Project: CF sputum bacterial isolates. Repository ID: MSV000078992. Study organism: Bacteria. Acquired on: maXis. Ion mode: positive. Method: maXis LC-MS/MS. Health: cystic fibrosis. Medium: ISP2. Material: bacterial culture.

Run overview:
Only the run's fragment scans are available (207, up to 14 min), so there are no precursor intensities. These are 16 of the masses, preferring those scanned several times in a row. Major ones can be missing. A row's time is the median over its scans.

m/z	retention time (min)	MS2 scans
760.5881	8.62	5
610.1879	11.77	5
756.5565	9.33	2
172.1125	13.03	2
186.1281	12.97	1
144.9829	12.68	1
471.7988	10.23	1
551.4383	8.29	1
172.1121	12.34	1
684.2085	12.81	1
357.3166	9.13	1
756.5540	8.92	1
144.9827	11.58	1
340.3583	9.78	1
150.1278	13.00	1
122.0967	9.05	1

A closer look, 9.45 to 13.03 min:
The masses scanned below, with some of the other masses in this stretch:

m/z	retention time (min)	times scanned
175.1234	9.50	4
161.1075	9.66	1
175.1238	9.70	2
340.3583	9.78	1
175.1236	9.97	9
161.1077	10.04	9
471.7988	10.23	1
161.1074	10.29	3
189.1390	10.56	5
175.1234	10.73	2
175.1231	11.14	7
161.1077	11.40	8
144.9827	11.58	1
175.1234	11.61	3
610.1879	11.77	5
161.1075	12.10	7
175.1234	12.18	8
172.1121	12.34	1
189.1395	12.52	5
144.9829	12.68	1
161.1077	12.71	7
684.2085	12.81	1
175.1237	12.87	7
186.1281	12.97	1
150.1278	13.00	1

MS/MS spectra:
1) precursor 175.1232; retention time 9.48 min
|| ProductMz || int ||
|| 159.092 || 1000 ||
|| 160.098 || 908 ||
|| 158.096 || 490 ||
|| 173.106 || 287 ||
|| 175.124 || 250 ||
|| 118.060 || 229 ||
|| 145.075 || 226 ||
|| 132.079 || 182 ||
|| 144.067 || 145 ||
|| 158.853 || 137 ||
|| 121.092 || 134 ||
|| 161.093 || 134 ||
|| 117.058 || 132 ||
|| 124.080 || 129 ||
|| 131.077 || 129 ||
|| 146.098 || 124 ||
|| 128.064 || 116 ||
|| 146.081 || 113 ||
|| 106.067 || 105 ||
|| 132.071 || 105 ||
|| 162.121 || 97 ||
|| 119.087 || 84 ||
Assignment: Best ion formula, uncertain: C11H15N2+.

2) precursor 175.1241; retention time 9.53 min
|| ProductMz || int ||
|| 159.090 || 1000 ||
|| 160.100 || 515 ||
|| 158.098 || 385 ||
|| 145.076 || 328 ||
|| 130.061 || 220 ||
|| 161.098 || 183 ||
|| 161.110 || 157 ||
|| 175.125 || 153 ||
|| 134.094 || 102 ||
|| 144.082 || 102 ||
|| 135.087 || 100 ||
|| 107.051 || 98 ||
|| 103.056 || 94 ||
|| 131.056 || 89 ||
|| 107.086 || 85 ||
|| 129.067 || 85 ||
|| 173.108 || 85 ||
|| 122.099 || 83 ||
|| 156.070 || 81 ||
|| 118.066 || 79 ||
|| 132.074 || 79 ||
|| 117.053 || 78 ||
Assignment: C11H15N2+; most likely C11H14N2 as [M+H]+. No structure assigned. Much of the strong signal is not assigned to this ion.

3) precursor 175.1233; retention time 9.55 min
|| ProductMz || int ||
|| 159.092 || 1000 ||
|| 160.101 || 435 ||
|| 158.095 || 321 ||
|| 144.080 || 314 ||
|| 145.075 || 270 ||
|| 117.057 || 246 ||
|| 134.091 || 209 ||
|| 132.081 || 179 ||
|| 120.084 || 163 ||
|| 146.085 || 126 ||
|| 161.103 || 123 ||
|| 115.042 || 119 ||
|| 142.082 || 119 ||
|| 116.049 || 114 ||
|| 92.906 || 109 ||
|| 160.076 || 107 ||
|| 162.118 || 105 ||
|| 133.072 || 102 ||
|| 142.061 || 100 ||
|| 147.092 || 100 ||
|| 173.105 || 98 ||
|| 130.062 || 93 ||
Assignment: C11H15N2+; most likely C11H14N2 as [M+H]+. No structure assigned.
Annotated peaks: 159.092 = C10H11N2+ (CH4 lost) | 147.092 = C9H11N2+ (C2H4 lost) | 145.075 = C9H9N2+ (C2H6 lost) | 144.080 = C10H10N+ (CH5N lost) | 132.081 = C9H10N+ (C2H5N lost) | 117.057 = C8H7N+• | 116.049 = C8H6N+ (C3H9N lost) | 115.042 = C8H5N+•

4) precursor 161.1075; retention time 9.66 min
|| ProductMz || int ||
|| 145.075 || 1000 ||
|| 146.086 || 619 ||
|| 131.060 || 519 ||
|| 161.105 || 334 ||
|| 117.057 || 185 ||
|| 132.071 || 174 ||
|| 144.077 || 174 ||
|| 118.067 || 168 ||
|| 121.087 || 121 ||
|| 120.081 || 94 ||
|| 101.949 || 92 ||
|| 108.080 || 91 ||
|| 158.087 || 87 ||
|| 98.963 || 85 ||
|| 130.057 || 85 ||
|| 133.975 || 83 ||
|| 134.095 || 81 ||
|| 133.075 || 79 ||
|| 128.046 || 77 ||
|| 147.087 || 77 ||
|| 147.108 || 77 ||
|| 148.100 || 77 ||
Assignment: C10H13N2+; most likely C10H12N2 as [M+H]+. No structure assigned.

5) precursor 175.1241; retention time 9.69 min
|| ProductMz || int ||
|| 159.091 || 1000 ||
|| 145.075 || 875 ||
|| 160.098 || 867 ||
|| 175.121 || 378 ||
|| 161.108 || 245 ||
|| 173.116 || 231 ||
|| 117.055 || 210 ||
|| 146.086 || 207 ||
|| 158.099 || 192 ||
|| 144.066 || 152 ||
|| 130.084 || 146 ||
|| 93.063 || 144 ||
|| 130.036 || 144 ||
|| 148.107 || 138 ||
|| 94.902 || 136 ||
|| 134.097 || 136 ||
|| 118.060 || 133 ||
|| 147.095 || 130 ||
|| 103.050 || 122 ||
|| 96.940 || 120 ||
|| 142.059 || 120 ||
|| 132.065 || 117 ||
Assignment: C11H15N2+; most likely C11H14N2 as [M+H]+. No structure assigned. Much of the strong signal is not assigned to this ion.

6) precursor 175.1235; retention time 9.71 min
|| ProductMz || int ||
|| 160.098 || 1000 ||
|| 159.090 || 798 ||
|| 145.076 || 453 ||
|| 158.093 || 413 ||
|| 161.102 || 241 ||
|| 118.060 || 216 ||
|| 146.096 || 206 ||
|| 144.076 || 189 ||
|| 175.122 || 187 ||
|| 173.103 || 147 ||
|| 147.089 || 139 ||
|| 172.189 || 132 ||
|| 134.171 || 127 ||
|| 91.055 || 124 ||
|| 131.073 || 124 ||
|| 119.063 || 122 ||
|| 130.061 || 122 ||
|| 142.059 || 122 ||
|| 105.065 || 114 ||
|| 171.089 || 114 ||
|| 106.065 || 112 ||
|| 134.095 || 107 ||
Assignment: C11H15N2+; most likely C11H14N2 as [M+H]+. No structure assigned.

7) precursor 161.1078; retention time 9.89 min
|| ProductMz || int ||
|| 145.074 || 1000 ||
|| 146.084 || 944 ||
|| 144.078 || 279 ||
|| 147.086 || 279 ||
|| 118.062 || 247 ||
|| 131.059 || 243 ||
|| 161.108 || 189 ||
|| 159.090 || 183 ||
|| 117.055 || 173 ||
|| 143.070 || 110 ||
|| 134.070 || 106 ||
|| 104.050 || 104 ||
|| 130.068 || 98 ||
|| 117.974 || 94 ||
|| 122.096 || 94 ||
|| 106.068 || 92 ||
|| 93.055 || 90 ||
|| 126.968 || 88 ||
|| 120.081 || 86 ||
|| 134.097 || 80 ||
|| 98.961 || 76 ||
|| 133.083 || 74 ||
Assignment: Best ion formula, uncertain: C10H13N2+.

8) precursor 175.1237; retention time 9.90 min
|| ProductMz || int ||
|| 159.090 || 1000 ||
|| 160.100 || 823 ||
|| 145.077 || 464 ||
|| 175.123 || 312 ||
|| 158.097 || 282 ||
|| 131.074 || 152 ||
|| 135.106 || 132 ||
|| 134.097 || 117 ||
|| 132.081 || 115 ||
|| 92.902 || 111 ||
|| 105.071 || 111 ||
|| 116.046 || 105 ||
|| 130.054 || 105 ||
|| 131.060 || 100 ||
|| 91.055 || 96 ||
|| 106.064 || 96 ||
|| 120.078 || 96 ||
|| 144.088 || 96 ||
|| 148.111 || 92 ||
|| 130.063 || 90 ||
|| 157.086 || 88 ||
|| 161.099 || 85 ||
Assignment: C11H15N2+; most likely C11H14N2 as [M+H]+. No structure assigned.
Annotated peaks: 175.123 = C11H15N2+ (precursor) | 160.100 = C10H12N2+• | 158.097 = C11H12N+ (NH3 lost) | 145.077 = C9H9N2+ (C2H6 lost) | 134.097 = C9H12N+ (C2H3N lost) | 132.081 = C9H10N+ (C2H5N lost) | 131.060 = C8H7N2+ (C3H8 lost)

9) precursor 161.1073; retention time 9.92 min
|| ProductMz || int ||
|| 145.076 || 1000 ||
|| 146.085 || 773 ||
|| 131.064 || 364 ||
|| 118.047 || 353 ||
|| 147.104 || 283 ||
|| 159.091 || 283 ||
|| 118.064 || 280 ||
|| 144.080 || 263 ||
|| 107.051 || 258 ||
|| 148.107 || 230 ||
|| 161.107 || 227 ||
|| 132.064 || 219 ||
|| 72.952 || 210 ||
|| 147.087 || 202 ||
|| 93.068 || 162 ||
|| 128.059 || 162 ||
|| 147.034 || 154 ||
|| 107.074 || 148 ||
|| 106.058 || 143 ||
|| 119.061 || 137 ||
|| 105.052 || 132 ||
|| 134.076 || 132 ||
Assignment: Best ion formula, uncertain: C10H13N2+.

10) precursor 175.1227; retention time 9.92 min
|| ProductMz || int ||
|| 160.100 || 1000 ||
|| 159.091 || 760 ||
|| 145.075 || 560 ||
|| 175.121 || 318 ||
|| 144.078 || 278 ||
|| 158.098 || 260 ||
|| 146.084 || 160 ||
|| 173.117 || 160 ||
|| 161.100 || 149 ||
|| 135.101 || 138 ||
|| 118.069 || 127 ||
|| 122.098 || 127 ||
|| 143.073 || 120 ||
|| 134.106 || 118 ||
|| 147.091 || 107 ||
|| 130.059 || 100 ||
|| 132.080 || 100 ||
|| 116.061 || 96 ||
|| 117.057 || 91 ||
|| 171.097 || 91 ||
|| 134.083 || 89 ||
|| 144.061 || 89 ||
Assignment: C11H15N2+; most likely C11H14N2 as [M+H]+. No structure assigned.
Annotated peaks: 160.100 = C10H12N2+• | 159.091 = C10H11N2+ (CH4 lost) | 147.091 = C9H11N2+ (C2H4 lost) | 146.084 = C9H10N2+• | 143.073 = C10H9N+• | 132.080 = C9H10N+ (C2H5N lost)

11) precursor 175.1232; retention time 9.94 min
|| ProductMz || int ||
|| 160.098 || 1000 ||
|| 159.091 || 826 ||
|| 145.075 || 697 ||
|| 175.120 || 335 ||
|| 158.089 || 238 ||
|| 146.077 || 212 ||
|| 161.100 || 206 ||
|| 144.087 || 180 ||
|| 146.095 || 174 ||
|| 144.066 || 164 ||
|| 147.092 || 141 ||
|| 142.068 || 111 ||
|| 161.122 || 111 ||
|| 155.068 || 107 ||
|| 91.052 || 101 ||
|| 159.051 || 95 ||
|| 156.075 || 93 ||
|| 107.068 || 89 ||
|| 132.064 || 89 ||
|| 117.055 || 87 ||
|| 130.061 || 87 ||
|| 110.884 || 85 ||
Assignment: Best ion formula, uncertain: C11H15N2+. A better scan would help confirm this. Much of the strong signal is not assigned to this ion.

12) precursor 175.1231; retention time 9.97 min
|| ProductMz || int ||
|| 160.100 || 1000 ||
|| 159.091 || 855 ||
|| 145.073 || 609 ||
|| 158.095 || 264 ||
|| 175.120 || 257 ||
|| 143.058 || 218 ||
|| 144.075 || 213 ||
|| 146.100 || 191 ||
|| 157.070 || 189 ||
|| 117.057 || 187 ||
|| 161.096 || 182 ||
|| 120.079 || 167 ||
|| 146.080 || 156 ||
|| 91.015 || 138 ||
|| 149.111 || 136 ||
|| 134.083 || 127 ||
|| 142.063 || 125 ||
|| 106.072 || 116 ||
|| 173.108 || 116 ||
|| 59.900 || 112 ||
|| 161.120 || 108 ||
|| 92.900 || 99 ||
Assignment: Best ion formula, uncertain: C11H15N2+.

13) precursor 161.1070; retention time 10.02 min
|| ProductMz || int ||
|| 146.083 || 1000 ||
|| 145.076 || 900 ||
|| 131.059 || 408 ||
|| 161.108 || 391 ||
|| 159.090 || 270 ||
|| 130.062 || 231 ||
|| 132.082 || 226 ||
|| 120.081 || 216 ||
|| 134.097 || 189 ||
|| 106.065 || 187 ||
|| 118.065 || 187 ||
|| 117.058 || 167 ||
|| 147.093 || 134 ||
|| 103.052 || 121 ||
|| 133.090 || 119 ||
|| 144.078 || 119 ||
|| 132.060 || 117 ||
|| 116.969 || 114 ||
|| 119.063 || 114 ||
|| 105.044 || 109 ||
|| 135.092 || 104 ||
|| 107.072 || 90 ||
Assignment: C10H13N2+; most likely C10H12N2 as [M+H]+. No structure assigned.

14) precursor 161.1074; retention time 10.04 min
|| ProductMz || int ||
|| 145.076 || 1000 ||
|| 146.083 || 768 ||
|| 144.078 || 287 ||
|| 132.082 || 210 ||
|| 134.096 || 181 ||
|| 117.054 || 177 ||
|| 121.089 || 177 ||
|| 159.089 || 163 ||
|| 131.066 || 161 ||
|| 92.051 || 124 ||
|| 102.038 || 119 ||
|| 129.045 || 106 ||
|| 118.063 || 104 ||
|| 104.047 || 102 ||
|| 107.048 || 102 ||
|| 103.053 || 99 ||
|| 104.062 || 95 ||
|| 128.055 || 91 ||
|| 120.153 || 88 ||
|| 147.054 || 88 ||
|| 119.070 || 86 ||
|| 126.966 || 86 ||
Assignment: Best ion formula, uncertain: C10H13N2+.
Annotated peaks: 146.083 = C9H10N2+• | 145.076 = C9H9N2+ (CH4 lost) | 134.096 = C9H12N+ (HCN lost) | 132.082 = C9H10N+ (CH3N lost) | 121.089 = C8H11N+•

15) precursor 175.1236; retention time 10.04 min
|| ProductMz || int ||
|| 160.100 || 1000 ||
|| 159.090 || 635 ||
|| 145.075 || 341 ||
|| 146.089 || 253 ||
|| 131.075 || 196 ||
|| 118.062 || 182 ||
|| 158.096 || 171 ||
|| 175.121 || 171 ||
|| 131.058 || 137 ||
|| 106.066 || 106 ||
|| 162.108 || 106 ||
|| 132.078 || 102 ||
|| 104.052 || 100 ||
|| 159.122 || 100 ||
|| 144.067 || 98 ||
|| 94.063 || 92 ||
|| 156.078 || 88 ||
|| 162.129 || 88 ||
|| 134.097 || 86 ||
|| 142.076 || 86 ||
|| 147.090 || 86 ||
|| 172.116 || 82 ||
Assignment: C11H15N2+; most likely C11H14N2 as [M+H]+. No structure assigned.

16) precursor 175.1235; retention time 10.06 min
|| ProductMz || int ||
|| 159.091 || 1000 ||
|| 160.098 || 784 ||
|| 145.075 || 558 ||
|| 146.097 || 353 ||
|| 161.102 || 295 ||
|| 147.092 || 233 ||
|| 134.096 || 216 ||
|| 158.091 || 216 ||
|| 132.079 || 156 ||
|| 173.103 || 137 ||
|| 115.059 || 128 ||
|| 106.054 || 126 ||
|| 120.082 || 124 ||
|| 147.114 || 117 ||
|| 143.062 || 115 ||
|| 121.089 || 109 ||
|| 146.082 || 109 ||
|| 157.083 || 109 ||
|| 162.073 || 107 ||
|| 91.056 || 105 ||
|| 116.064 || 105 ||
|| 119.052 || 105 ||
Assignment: C11H15N2+; most likely C11H14N2 as [M+H]+. No structure assigned.

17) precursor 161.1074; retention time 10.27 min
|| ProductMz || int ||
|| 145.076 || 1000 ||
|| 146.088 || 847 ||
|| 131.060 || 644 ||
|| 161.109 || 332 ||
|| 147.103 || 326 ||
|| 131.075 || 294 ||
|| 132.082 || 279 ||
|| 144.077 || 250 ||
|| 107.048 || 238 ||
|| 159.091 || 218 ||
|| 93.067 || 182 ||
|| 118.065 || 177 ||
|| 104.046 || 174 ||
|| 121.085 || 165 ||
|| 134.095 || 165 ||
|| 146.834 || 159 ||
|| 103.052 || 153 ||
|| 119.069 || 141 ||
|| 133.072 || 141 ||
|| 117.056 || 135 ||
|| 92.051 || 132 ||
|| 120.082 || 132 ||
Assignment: Best ion formula, uncertain: C10H13N2+.

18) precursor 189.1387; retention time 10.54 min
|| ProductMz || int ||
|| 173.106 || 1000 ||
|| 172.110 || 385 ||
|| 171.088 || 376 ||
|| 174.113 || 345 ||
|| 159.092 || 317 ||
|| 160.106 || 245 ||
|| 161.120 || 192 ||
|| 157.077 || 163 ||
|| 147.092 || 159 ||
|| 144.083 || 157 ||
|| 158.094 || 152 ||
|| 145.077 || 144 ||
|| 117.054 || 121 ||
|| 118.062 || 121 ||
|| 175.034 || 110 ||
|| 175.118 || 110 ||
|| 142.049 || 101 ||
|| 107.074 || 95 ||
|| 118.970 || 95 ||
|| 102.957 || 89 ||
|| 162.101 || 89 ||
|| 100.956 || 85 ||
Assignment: Best ion formula, uncertain: C12H17N2+.

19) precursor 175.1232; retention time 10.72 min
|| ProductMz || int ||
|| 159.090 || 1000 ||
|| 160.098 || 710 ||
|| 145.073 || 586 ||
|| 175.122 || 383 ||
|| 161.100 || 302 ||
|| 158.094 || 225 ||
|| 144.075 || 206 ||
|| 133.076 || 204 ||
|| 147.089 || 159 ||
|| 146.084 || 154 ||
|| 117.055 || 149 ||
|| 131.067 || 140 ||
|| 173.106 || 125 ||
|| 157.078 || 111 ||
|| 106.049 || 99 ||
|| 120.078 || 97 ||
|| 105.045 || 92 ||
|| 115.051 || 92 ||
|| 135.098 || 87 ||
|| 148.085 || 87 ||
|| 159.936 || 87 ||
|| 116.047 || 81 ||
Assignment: C11H15N2+; most likely C11H14N2 as [M+H]+. No structure assigned. Much of the strong signal is not assigned to this ion.

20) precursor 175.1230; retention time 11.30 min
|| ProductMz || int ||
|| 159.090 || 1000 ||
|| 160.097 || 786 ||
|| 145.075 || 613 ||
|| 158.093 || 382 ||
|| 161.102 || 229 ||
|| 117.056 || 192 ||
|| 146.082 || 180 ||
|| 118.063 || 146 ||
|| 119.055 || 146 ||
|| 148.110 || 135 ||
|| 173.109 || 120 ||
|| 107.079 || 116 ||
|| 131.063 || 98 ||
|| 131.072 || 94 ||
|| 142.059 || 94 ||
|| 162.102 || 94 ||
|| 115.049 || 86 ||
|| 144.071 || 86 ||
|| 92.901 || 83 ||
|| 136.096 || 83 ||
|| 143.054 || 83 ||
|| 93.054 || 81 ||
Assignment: Best ion formula, uncertain: C11H15N2+.

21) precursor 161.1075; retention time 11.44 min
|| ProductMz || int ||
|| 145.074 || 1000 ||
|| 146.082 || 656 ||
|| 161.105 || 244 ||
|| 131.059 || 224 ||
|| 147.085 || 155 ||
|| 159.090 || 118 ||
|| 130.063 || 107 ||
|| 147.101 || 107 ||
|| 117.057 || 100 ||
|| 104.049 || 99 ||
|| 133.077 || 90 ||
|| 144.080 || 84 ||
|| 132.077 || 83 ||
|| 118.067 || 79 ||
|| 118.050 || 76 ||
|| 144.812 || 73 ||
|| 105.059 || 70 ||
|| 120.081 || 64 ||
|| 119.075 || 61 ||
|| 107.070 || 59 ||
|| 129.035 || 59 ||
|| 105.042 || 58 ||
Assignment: Best ion formula, uncertain: C10H13N2+. Much of the strong signal is not assigned to this ion.

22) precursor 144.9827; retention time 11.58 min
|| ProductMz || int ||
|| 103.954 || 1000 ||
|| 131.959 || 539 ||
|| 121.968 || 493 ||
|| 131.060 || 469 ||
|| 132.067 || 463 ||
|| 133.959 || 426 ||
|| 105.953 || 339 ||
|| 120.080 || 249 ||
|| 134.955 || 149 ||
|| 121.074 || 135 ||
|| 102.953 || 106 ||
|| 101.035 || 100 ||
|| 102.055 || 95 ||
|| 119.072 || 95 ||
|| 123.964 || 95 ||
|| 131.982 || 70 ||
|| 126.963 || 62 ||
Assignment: Likely inorganic or metal-containing ion.

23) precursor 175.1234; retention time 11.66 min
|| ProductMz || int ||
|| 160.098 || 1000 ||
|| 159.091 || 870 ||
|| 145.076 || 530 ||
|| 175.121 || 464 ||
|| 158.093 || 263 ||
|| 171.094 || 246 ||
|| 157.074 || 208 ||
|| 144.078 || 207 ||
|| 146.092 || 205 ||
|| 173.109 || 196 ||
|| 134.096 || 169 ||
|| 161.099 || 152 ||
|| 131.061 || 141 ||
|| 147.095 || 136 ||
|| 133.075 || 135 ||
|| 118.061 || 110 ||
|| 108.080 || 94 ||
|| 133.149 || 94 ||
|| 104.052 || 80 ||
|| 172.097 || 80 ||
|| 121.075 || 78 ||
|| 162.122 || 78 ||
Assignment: C11H15N2+; most likely C11H14N2 as [M+H]+. No structure assigned.

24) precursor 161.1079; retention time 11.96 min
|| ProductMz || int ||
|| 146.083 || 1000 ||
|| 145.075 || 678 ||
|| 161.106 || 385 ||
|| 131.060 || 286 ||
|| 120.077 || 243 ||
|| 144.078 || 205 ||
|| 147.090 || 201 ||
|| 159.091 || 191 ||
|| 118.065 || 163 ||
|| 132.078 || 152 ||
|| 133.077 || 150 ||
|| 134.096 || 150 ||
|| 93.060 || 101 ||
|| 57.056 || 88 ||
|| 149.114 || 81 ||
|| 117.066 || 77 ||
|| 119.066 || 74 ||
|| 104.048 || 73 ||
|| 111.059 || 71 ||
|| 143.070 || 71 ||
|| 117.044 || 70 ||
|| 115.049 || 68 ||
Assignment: C10H13N2+; most likely C10H12N2 as [M+H]+. No structure assigned.

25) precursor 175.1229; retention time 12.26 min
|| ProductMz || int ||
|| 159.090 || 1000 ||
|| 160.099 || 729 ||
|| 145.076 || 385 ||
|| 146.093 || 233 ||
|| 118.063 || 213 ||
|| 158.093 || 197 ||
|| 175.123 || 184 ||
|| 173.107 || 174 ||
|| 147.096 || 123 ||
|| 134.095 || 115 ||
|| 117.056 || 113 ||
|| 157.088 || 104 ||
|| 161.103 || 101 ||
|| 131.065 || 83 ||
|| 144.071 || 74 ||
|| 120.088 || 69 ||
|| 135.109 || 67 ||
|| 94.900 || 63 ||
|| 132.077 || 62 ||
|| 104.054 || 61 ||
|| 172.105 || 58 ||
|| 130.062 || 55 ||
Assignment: Best ion formula, uncertain: C11H15N2+. A better scan would help confirm this.

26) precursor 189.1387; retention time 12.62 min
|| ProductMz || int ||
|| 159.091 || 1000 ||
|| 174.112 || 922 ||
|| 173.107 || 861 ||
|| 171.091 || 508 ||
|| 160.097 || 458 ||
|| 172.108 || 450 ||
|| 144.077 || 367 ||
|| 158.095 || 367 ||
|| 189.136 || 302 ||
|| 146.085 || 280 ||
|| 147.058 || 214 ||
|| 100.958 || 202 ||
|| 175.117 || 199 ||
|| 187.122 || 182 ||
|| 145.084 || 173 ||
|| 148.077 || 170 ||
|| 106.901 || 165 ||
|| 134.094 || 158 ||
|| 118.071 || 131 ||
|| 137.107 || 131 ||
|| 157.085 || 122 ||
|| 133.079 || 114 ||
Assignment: Best ion formula, uncertain: C12H17N2+. Much of the strong signal is not assigned to this ion.

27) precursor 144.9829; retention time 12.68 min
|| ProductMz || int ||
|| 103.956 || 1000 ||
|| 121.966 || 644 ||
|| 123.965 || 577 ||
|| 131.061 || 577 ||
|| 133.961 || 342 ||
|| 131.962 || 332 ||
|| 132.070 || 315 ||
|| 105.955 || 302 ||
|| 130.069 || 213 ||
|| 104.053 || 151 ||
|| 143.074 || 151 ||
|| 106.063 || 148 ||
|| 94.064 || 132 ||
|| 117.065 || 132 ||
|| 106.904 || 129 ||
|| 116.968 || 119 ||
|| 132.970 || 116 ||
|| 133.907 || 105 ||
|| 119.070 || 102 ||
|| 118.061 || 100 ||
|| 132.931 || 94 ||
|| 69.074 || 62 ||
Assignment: Likely inorganic or metal-containing ion.

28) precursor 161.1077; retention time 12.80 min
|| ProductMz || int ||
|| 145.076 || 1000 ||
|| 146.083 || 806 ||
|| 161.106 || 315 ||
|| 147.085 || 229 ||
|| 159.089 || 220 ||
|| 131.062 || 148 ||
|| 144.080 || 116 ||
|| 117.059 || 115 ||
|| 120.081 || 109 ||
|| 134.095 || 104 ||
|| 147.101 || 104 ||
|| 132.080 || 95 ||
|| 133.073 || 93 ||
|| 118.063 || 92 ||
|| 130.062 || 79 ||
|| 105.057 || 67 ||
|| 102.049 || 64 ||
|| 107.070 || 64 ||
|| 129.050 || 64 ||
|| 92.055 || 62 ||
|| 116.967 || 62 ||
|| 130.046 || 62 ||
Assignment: Best ion formula, uncertain: C10H13N2+.
Annotated peaks: 161.106 = C10H13N2+ (precursor) | 146.083 = C9H10N2+• | 145.076 = C9H9N2+ (CH4 lost) | 144.080 = C10H10N+ (NH3 lost) | 132.080 = C9H10N+ (CH3N lost) | 120.081 = C8H10N+ (C2H3N lost)

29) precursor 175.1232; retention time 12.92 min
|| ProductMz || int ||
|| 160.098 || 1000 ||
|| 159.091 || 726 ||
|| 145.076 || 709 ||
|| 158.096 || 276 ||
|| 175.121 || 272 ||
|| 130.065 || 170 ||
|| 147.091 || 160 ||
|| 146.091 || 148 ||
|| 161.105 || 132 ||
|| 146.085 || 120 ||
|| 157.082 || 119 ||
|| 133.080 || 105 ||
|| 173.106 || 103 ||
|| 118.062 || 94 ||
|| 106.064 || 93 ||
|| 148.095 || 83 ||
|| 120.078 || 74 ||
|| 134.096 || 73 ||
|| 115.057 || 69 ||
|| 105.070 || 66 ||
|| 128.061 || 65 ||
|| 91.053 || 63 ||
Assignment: C11H15N2+; most likely C11H14N2 as [M+H]+. No structure assigned.
Annotated peaks: 159.091 = C10H11N2+ (CH4 lost) | 158.096 = C11H12N+ (NH3 lost) | 146.085 = C9H10N2+• | 145.076 = C9H9N2+ (C2H6 lost) | 134.096 = C9H12N+ (C2H3N lost) | 130.065 = C9H8N+ (C2H7N lost) | 105.070 = C8H9+ (C3H6N2 lost) | 91.053 = C7H7+ (C4H8N2 lost)

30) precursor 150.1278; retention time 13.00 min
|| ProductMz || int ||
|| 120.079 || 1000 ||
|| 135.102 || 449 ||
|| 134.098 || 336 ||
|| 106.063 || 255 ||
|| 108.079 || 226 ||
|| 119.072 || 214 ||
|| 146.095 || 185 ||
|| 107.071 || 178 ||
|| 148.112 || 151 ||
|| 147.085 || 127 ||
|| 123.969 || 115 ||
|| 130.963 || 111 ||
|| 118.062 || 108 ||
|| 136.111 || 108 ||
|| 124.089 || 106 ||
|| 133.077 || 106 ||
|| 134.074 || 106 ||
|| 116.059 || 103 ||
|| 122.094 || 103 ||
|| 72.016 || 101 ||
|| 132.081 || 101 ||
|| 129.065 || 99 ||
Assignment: Composition C10H16N+; not identified further. Much of the strong signal is not assigned to this ion.

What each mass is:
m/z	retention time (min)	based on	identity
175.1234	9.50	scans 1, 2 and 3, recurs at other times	probably C11H14N2 [M+H]+ (the spectrum may be mixed) (perhaps background, or a peak's tail)
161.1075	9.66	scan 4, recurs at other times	probably C10H12N2 [M+H]+ (perhaps background, or a peak's tail)
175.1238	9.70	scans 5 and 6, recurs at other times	probably C11H14N2 [M+H]+ (the spectrum may be mixed) (perhaps background, or a peak's tail)
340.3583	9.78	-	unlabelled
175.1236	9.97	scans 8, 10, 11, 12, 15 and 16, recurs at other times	probably C11H14N2 [M+H]+ (perhaps background, or a peak's tail)
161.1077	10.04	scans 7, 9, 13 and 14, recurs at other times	probably C10H12N2 [M+H]+ (perhaps background, or a peak's tail)
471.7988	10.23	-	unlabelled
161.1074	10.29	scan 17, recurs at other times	tentatively C10H13N2+ (perhaps background, or a peak's tail)
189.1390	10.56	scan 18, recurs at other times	tentatively C12H17N2+ (perhaps background, or a peak's tail)
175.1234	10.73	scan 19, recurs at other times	probably C11H14N2 [M+H]+ (the spectrum may be mixed) (perhaps background, or a peak's tail)
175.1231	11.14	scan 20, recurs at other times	tentatively C11H15N2+ (perhaps background, or a peak's tail)
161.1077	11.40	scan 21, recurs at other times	tentatively C10H13N2+ (the spectrum may be mixed) (perhaps background, or a peak's tail)
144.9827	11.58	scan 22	probably an inorganic or metal-containing ion
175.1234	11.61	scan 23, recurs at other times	probably C11H14N2 [M+H]+ (perhaps background, or a peak's tail)
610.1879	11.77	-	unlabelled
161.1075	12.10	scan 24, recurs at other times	probably C10H12N2 [M+H]+ (perhaps background, or a peak's tail)
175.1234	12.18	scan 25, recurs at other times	tentatively C11H15N2+ (perhaps background, or a peak's tail)
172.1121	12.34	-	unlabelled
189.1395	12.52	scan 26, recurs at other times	tentatively C12H17N2+ (the spectrum may be mixed) (perhaps background, or a peak's tail)
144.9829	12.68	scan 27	probably an inorganic or metal-containing ion
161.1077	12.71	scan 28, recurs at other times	tentatively C10H13N2+ (perhaps background, or a peak's tail)
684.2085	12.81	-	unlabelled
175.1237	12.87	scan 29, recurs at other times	probably C11H14N2 [M+H]+ (perhaps background, or a peak's tail)
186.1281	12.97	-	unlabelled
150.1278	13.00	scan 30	probably C10H16N+ (the spectrum may be mixed)